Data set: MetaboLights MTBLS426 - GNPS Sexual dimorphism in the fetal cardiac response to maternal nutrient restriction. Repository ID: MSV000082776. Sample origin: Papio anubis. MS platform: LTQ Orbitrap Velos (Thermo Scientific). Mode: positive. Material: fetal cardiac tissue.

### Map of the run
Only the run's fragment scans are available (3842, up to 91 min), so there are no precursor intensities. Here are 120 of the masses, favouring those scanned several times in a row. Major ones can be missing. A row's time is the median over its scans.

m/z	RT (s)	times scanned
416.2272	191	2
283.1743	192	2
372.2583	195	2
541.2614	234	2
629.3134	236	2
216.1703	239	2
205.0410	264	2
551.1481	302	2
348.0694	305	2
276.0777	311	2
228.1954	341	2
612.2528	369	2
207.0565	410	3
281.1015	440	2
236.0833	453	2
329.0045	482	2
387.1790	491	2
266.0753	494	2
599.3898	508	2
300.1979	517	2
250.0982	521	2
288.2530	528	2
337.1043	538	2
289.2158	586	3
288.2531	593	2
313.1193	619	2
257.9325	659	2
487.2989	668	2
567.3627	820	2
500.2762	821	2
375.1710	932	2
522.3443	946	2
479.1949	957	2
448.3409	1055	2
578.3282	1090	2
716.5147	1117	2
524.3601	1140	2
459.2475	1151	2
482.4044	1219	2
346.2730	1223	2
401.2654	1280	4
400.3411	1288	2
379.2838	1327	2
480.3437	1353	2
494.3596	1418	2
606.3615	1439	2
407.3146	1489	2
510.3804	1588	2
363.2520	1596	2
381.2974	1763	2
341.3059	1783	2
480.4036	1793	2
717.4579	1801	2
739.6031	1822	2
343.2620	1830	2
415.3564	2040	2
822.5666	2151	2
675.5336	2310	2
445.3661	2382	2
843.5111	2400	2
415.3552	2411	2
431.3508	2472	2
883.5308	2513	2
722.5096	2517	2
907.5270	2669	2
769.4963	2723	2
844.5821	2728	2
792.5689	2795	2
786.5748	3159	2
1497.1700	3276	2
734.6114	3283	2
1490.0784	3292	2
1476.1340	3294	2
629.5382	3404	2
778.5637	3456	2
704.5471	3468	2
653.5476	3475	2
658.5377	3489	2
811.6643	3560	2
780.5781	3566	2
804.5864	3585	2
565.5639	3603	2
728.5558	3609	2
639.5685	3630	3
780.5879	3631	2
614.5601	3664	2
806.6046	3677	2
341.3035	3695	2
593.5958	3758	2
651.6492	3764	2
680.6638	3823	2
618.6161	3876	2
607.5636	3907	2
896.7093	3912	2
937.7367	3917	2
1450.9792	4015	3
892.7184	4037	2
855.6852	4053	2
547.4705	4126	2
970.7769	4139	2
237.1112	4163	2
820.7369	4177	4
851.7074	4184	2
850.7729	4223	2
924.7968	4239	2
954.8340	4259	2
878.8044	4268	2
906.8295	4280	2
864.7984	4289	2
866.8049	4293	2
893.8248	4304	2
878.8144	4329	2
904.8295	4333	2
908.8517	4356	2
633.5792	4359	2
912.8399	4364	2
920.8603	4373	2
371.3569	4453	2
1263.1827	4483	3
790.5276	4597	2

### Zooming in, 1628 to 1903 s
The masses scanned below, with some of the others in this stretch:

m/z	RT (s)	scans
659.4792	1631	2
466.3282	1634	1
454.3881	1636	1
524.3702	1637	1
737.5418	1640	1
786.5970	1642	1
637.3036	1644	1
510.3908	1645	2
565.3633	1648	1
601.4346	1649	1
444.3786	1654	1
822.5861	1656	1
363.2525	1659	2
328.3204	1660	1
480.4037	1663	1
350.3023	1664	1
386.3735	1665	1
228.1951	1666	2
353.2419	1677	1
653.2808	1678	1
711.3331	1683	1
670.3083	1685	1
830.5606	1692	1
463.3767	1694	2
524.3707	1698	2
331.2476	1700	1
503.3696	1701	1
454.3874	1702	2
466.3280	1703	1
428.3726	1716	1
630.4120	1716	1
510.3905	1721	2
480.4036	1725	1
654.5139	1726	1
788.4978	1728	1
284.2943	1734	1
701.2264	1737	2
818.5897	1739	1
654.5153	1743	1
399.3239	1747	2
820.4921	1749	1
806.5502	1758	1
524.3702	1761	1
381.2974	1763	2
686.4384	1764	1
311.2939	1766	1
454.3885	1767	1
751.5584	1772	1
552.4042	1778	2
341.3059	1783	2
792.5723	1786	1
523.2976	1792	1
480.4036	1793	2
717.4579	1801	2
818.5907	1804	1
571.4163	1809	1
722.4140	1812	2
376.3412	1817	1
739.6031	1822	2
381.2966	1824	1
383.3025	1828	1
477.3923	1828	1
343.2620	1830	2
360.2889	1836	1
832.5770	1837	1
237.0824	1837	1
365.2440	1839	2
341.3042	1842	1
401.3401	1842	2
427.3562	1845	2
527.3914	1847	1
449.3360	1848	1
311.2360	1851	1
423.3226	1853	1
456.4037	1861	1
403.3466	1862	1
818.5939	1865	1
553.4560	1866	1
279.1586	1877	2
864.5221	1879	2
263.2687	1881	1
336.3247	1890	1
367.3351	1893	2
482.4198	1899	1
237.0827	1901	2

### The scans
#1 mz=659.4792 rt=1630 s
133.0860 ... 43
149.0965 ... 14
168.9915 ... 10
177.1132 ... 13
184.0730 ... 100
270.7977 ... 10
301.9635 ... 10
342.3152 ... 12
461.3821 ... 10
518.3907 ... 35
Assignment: Low-mass fragments fit 149.0965 C10H13O+, 133.0860 C6H13O3+. Possible markers: 133.0860 (polyethylene glycol unit).

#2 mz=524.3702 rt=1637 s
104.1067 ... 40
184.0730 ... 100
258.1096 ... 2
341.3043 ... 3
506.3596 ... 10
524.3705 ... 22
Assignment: [M+H]+ of LPC 18:0, C26H54NO7P (rule-based lipid annotation).
Peaks:
- 524.3705 precursor
- 506.3596 C26H53NO6P+ loss of H2O
- 184.0730 C5H15NO4P+
- 104.1067 C5H14NO+

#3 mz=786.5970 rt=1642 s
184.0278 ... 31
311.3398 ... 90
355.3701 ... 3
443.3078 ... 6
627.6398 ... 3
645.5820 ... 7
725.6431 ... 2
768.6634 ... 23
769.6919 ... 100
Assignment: Best ion formula, uncertain: C44H85NO8P+. Some main peaks are unassigned, so the spectrum may be mixed.

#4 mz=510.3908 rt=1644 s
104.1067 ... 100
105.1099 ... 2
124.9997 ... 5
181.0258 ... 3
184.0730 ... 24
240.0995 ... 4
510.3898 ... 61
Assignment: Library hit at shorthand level: LPC O-18:0 | C26H56NO6P | [M+H]+. Branching and the place of the chain on the backbone are not determined.
Peaks:
- 510.3898 precursor
- 240.0995 C8H19NO5P+
- 184.0730 C5H15NO4P+
- 181.0258 C5H10O5P+
- 124.9997 C2H6O4P+
- 104.1067 C5H14NO+

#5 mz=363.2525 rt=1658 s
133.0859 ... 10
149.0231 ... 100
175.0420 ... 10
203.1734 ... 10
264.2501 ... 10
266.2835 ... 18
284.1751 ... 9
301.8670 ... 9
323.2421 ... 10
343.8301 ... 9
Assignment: [M+H]+ of C22H34O4; a weak lead is Diheptyl phthalate, CCCCCCCOC(=O)c1ccccc1C(=O)OCCCCCCC or something close to it. Confidence 0.66.
Peaks:
- 149.0231 C8H5O3+
Chance of each structure for C22H34O4 [M+H]+:
- Diheptyl phthalate, CCCCCCCOC(=O)c1ccccc1C(=O)OCCCCCCC: 30%
- Diisoheptyl phthalate, CC(C)CCCCOC(=O)c1ccccc1C(=O)OCCCCC(C)C: 6%
- not listed: 64%

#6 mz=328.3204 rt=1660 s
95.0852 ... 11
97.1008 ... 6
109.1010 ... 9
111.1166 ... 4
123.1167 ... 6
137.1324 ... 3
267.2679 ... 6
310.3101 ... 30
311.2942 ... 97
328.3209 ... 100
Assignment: Likely NAE 18:0, CCCCCCCCCCCCCCCCCC(=O)NCCO or a close isomer (C20H41NO2, [M+H]+). Confidence 0.70. Likely class: Organonitrogen compounds.
Peaks:
- 328.3209 precursor
- 311.2942 C20H39O2+ loss of NH3
- 310.3101 C20H40NO+ loss of H2O
- 267.2679 C18H35O+ loss of C2H7NO
- 123.1167 C9H15+
- 111.1166 C8H15+
- 109.1010 C8H13+
- 97.1008 C7H13+
- 95.0852 C7H11+

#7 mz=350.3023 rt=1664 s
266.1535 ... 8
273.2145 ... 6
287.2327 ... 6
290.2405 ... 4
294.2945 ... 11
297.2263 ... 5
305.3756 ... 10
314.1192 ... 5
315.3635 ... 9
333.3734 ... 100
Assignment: Comes out with scan 6, and together they fit one molecule, C20H41NO2, as [M+H]+ there and [M+Na]+ here. That would make the ion C20H41NNaO2+.

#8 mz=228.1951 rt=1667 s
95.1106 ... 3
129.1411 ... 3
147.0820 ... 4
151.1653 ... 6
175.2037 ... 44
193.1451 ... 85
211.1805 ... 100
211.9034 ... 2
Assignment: Best ion formula, uncertain: C13H26NO2+. Some main peaks are unassigned, so the spectrum may be mixed.

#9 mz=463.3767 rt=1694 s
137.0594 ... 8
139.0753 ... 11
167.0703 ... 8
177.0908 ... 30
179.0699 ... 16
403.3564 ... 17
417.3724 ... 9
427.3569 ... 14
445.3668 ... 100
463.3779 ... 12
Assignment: Ion C29H51O4+, likely [M+H]+ of C29H50O4; structure open. Confidence 0.86.
Peaks:
- 463.3779 precursor
- 445.3668 C29H49O3+ loss of H2O
- 427.3569 C29H47O2+ loss of 2 H2O
- 417.3724 C28H49O2+ loss of CH2O2
- 403.3564 C27H47O2+ loss of C2H4O2
- 179.0699 C10H11O3+
- 177.0908 C11H13O2+
- 167.0703 C9H11O3+
- 139.0753 C8H11O2+
- 137.0594 C8H9O2+
Chance of each structure for C29H50O4 [M+H]+:
- CC1=C(C)C(=O)C2(CCC(C)(O)CCCC(C)CCCC(C)CCCC(C)C)OC2(C)C1=O: 12%
- Alpha-Tocospiro A, CC(=O)C1(O)C(C)=C(C)C(=O)C12CCC(C)(CCCC(C)CCCC(C)CCCC(C)C)O2: 11%
- CC1=C(CCC(C)(O)CCCC(C)CCCC(C)CCCC(C)C)C(=O)C2(C)OC2(C)C1=O: 11%
- CC(=O)C12OC(C)(CCCC(C)CCCC(C)CCCC(C)C)CCC1(O)C(=O)C(C)=C2C: 5%
- CC1=C2CCC(C)(CCCC(C)CCCC(C)CCCC(C)C)OC23OC3(C)C(C)(O)C1=O: 3%
- not listed: 58%

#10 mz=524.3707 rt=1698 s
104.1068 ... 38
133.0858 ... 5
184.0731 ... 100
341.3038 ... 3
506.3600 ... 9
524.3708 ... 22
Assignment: Fragments are those of a lysophosphatidylcholine. Mass fits LPC 18:0, C26H54NO7P, as [M+H]+.
Peaks:
- 524.3708 precursor
- 506.3600 C26H53NO6P+ loss of H2O
- 184.0731 C5H15NO4P+
- 104.1068 C5H14NO+

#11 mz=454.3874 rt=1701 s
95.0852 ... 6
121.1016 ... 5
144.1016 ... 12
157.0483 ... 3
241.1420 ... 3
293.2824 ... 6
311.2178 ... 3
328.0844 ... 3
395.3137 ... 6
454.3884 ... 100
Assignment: Ion formula C27H52NO4+; adduct and structure open. Confidence 0.96.
Peaks:
- 454.3884 precursor
- 395.3137 C24H43O4+ loss of C3H9N
- 293.2824 C20H37O+
- 241.1420 C13H21O4+
- 157.0483 C7H9O4+
- 144.1016 C7H14NO2+
- 121.1016 C9H13+
- 95.0852 C7H11+

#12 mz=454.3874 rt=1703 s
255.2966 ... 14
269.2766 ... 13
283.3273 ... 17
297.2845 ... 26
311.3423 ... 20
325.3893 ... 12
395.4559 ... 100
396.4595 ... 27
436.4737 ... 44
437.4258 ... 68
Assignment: Ion formula C27H52NO4+; adduct and structure open. This scan alone may not settle the call. Some main peaks are unassigned, so the spectrum may be mixed.

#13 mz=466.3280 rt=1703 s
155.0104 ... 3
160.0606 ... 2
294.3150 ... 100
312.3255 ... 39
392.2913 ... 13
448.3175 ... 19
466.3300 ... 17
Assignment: Ion C23H49NO6P+, likely [M+H]+ of C23H48NO6P; structure open. Confidence 0.98. Likely class: Glycerophospholipids.
Peaks:
- 466.3300 precursor
- 448.3175 C23H47NO5P+ loss of H2O
- 392.2913 C20H43NO4P+ loss of C3H6O2
- 312.3255 C20H42NO+
- 294.3150 C20H40N+

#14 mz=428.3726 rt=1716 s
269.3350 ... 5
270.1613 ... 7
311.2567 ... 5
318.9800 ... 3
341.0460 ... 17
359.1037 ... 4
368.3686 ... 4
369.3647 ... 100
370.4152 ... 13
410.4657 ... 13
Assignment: Best ion formula, uncertain: C25H50NO4+. Some main peaks are unassigned, so the spectrum may be mixed.

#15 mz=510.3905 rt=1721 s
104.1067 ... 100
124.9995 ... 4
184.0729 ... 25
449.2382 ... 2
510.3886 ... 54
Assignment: Likely the lipid LPC O-18:0 (C26H56NO6P, [M+H]+). Confidence 0.75.
Peaks:
- 510.3886 precursor
- 184.0729 C5H15NO4P+
- 124.9995 C2H6O4P+
- 104.1067 C5H14NO+

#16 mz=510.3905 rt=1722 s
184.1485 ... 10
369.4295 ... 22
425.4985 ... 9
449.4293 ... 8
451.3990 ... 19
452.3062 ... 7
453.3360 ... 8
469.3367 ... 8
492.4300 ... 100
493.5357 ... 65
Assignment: Best ion formula, uncertain: C26H57NO6P+. Some main peaks are unassigned, so the spectrum may be mixed.

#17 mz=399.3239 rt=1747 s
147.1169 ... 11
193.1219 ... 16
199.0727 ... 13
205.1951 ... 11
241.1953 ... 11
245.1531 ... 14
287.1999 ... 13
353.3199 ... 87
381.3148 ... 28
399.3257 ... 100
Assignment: Best ion formula, uncertain: C27H43O2+. Confidence 0.76.
Peaks:
- 399.3257 precursor
- 381.3148 C27H41O+ loss of H2O
- 353.3199 C26H41+ loss of CH2O2
- 287.1999 C19H27O2+
- 245.1531 C16H21O2+
- 241.1953 C18H25+
- 205.1951 C15H25+
- 193.1219 C12H17O2+
- 147.1169 C11H15+

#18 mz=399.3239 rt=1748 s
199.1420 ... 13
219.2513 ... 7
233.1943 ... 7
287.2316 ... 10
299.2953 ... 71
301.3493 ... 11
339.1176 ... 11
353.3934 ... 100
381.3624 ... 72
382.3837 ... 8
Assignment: Best ion formula, uncertain: C27H43O2+. This scan alone may not settle the call. Some main peaks are unassigned, so the spectrum may be mixed.

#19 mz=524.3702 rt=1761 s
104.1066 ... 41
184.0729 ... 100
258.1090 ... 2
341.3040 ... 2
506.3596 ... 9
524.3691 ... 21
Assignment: Lipid: LPC 18:0 (C26H54NO7P, [M+H]+).
Peaks:
- 524.3691 precursor
- 506.3596 C26H53NO6P+ loss of H2O
- 184.0729 C5H15NO4P+
- 104.1066 C5H14NO+

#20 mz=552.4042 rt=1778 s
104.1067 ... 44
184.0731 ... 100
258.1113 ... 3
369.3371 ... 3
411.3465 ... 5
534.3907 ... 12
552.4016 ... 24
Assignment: Ion C28H59NO7P+, likely [M+H]+ of C28H58NO7P; structure open. Confidence 0.97. Likely class: Glycerophospholipids.
Peaks:
- 552.4016 precursor
- 534.3907 C28H57NO6P+ loss of H2O
- 411.3465 C25H47O4+
- 184.0731 C5H15NO4P+
- 104.1067 C5H14NO+

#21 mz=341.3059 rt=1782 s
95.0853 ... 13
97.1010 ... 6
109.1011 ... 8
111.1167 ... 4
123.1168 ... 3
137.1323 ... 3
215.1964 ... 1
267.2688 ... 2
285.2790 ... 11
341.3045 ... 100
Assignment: Likely the lipid MG 18:0 (C21H42O4, [M+H-H2O]+). Confidence 0.82.
Peaks:
- 341.3045 precursor
- 285.2790 C18H37O2+ loss of C3H4O
- 267.2688 C18H35O+ loss of C3H6O2
- 137.1323 C10H17+
- 123.1168 C9H15+
- 111.1167 C8H15+
- 109.1011 C8H13+
- 97.1010 C7H13+
- 95.0853 C7H11+

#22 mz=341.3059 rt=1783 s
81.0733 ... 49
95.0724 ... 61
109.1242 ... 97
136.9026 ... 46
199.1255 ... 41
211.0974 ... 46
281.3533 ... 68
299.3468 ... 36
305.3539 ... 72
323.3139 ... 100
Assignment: Ion formula C21H41O3+; adduct and structure open. This scan alone may not settle the call. Some main peaks are unassigned, so the spectrum may be mixed.

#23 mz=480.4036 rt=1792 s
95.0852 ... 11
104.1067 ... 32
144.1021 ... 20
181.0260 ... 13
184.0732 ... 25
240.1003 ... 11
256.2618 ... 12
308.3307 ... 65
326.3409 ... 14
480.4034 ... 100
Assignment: Low-mass fragments fit 144.1021 C7H14NO2+, 104.1067 C5H14NO+, 95.0852 C7H11+. Possible markers: 104.1067 (choline).

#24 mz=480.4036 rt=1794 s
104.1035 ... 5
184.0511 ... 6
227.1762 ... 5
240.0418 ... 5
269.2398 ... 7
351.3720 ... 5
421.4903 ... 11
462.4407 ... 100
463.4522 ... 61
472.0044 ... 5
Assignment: Best ion formula, uncertain: C29H54NO4+. This scan alone may not settle the call. Some main peaks are unassigned, so the spectrum may be mixed.

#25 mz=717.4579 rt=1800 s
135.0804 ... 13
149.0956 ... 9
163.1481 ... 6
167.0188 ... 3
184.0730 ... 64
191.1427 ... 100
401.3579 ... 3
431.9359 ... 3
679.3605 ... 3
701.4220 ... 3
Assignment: Low-mass fragments fit 163.1481 C12H19+, 135.0804 C9H11O+. Formula candidates: C41H65O10+ 0.13.

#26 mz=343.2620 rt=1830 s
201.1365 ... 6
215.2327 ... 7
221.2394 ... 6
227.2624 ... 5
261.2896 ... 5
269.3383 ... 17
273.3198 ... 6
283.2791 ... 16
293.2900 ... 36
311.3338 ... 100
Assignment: Ion formula C23H35O2+; adduct and structure open. This scan alone may not settle the call. Some main peaks are unassigned, so the spectrum may be mixed.

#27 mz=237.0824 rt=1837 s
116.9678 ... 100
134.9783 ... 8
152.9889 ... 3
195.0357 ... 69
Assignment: Likely inorganic or metal-containing ion. Confidence 0.93.

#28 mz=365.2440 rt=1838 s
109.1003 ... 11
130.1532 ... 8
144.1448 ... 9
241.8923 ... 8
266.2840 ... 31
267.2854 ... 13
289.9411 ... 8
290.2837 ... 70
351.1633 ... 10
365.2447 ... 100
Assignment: Ion formula C23H34NaO2+; adduct and structure open. Another ion of the same compound would help confirm this.

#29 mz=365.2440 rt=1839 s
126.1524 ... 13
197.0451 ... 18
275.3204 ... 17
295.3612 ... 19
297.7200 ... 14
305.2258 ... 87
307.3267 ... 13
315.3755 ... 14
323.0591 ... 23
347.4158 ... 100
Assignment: Best ion formula, uncertain: C23H34NaO2+. Another ion of the same compound would help confirm this. Some main peaks are unassigned, so the spectrum may be mixed.

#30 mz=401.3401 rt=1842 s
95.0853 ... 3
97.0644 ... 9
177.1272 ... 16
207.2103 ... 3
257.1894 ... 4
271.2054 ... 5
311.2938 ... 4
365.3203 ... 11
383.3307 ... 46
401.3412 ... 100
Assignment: Level 3: C27H44O2 | [M+H]+ | 7-alpha-hydroxy-4-cholesten-3-one or isomer | C1=C2CC(O)C3C(CCC4(C)C(C(C)CCCC(C)C)CCC34)C2(C)CCC1=O The isomer 7alpha-Hydroxy-4-cholesten-3-one (CC(C)CCCC(C)C1CCC2C3C(O)C=C4CC(=O)CCC4(C)C3CCC12C) fits about as well.
Peaks:
- 401.3412 precursor
- 383.3307 C27H43O+ loss of H2O
- 365.3203 C27H41+ loss of 2 H2O
- 271.2054 C19H27O+
- 257.1894 C18H25O+
- 207.2103 C15H27+
- 177.1272 C12H17O+
- 97.0644 C6H9O+
- 95.0853 C7H11+

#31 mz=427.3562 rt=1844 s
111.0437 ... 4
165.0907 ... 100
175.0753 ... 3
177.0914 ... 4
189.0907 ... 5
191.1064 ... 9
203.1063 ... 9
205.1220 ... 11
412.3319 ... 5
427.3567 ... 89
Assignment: Ion formula C29H47O2+; adduct and structure open. Confidence 1.00. Likely class: Prenol lipids.
Peaks:
- 427.3567 precursor
- 205.1220 C13H17O2+
- 203.1063 C13H15O2+
- 191.1064 C12H15O2+
- 189.0907 C12H13O2+
- 165.0907 C10H13O2+
Chance of each structure for C29H46O2 [M+H]+:
- CC(C)=CCCC(C)=CCCC(C)CCCC1(C)CCc2c(C)c(O)c(C)c(C)c2O1: 46%
- CC(C)=CCCC(C)=CCCC(C)=CCCC(C)CCc1c(C)c(O)c(C)c(C)c1O: 6%
- not listed: 48%

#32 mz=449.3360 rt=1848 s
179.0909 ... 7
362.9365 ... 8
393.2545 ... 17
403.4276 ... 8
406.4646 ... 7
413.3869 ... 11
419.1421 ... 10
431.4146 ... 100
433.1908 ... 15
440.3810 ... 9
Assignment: Best ion formula, uncertain: C29H46NaO2+. Another ion of the same compound would help confirm this. Some main peaks are unassigned, so the spectrum may be mixed.

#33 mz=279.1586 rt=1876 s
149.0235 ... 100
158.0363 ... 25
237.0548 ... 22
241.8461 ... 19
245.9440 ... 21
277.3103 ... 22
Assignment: Ion C16H23O4+, likely [M+H]+ of C16H22O4; structure open.

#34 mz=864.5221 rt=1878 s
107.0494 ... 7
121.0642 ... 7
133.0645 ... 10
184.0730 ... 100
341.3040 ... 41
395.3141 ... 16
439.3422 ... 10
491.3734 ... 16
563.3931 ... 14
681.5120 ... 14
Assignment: Low-mass fragments fit 107.0494 C7H7O+.

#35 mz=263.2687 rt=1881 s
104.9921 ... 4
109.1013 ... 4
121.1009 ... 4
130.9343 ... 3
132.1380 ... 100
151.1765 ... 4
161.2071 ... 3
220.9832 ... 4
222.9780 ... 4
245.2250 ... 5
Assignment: Best ion formula, uncertain: C14H35N2O2+. Confidence 0.74.
Peaks:
- 132.1380 C7H18NO+
- 121.1009 C9H13+
- 109.1013 C8H13+

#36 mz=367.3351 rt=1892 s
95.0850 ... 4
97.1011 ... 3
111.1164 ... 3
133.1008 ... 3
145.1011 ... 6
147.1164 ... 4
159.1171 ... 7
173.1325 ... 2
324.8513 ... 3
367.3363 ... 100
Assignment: Best ion formula, uncertain: C27H43+. Confidence 0.70.
Peaks:
- 367.3363 precursor
- 173.1325 C13H17+
- 159.1171 C12H15+
- 147.1164 C11H15+
- 145.1011 C11H13+
- 133.1008 C10H13+
- 111.1164 C8H15+
- 97.1011 C7H13+
- 95.0850 C7H11+

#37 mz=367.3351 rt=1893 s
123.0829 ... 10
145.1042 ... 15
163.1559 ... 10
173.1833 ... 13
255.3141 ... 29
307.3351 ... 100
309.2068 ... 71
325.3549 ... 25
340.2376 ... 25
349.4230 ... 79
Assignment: Best ion formula, uncertain: C27H43+. This scan alone may not settle the call. Some main peaks are unassigned, so the spectrum may be mixed.

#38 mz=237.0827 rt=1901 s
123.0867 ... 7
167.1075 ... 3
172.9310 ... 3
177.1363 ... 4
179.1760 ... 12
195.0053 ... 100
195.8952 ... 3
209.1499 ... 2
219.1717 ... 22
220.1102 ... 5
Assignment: Likely inorganic or metal-containing ion. This scan alone may not settle the call. Confidence 0.91.

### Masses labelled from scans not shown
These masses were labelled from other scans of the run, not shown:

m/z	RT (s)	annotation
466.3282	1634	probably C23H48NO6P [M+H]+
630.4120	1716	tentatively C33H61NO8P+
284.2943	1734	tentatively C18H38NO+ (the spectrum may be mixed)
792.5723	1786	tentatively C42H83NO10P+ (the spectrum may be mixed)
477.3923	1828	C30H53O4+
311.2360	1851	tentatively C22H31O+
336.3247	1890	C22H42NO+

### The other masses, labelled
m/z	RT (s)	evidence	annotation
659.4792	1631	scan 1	unassigned
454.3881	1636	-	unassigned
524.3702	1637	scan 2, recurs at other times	LPC 18:0, C26H54NO7P [M+H]+ (perhaps background, or a peak's tail)
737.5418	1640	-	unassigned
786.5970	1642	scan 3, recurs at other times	tentatively C44H85NO8P+ (the spectrum may be mixed) (perhaps background, or a peak's tail)
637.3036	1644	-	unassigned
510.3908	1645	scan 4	putatively LPC O-18:0, C26H56NO6P [M+H]+
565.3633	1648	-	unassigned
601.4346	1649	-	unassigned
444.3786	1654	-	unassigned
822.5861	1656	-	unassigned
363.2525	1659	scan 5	tentatively Diheptyl phthalate or an isomer, C22H34O4 [M+H]+, usually a lab contaminant
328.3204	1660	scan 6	likely NAE 18:0 or an isomer, C20H41NO2 [M+H]+
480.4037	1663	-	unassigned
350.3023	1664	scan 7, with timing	probably [M+Na]+ of the molecule that gives 328.3204 (likely NAE 18:0 or an isomer)
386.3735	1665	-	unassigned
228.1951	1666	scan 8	tentatively C13H26NO2+ (the spectrum may be mixed)
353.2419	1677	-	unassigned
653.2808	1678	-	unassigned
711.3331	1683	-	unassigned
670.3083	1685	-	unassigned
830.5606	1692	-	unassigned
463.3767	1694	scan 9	probably C29H50O4 [M+H]+
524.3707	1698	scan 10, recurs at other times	LPC 18:0, C26H54NO7P [M+H]+ (perhaps background, or a peak's tail)
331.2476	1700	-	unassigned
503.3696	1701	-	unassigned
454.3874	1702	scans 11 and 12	C27H52NO4+
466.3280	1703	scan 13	probably C23H48NO6P [M+H]+
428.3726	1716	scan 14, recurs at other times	tentatively C25H50NO4+ (the spectrum may be mixed) (perhaps background, or a peak's tail)
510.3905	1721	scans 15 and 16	likely LPC O-18:0, C26H56NO6P [M+H]+
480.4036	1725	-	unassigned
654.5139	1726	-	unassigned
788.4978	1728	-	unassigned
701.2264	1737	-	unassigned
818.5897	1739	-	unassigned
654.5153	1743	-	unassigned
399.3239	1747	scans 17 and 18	tentatively C27H43O2+
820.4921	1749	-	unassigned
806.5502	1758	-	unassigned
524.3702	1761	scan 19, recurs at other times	LPC 18:0, C26H54NO7P [M+H]+ (perhaps background, or a peak's tail)
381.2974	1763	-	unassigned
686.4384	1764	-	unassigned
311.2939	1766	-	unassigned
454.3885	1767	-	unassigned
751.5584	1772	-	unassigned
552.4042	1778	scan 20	probably C28H58NO7P [M+H]+
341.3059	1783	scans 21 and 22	likely MG 18:0, C21H42O4 [M+H-H2O]+
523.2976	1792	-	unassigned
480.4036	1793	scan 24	tentatively C29H54NO4+ (the spectrum may be mixed)
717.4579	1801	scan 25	unassigned
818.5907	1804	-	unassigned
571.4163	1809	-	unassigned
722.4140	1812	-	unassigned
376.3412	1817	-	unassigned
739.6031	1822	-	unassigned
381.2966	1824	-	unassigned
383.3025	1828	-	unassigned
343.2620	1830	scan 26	probably C23H35O2+ (the spectrum may be mixed)
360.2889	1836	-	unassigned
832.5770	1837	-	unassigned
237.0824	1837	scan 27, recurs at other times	probably an inorganic or metal-containing ion (perhaps background, or a peak's tail)
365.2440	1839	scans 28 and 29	probably C23H34NaO2+
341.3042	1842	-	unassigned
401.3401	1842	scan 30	tentatively 7-alpha-hydroxy-4-cholesten-3-one or an isomer, C27H44O2 [M+H]+
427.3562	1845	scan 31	C29H47O2+
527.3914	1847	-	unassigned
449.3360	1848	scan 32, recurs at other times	tentatively C29H46NaO2+ (the spectrum may be mixed) (perhaps background, or a peak's tail)
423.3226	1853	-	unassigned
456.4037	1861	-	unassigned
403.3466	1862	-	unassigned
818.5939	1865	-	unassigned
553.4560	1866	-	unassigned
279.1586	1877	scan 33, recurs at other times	probably C16H22O4 [M+H]+ (perhaps background, or a peak's tail)
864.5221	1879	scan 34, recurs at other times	unassigned (perhaps background, or a peak's tail)
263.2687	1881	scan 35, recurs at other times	tentatively C14H35N2O2+ (perhaps background, or a peak's tail)
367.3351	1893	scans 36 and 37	tentatively C27H43+
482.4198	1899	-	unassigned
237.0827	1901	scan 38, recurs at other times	probably an inorganic or metal-containing ion (perhaps background, or a peak's tail)

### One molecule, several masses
- At 1660 s, 2 masses probably come from one molecule, likely NAE 18:0 or an isomer (C20H41NO2): 328.3204 [M+H]+ and 350.3023 [M+Na]+.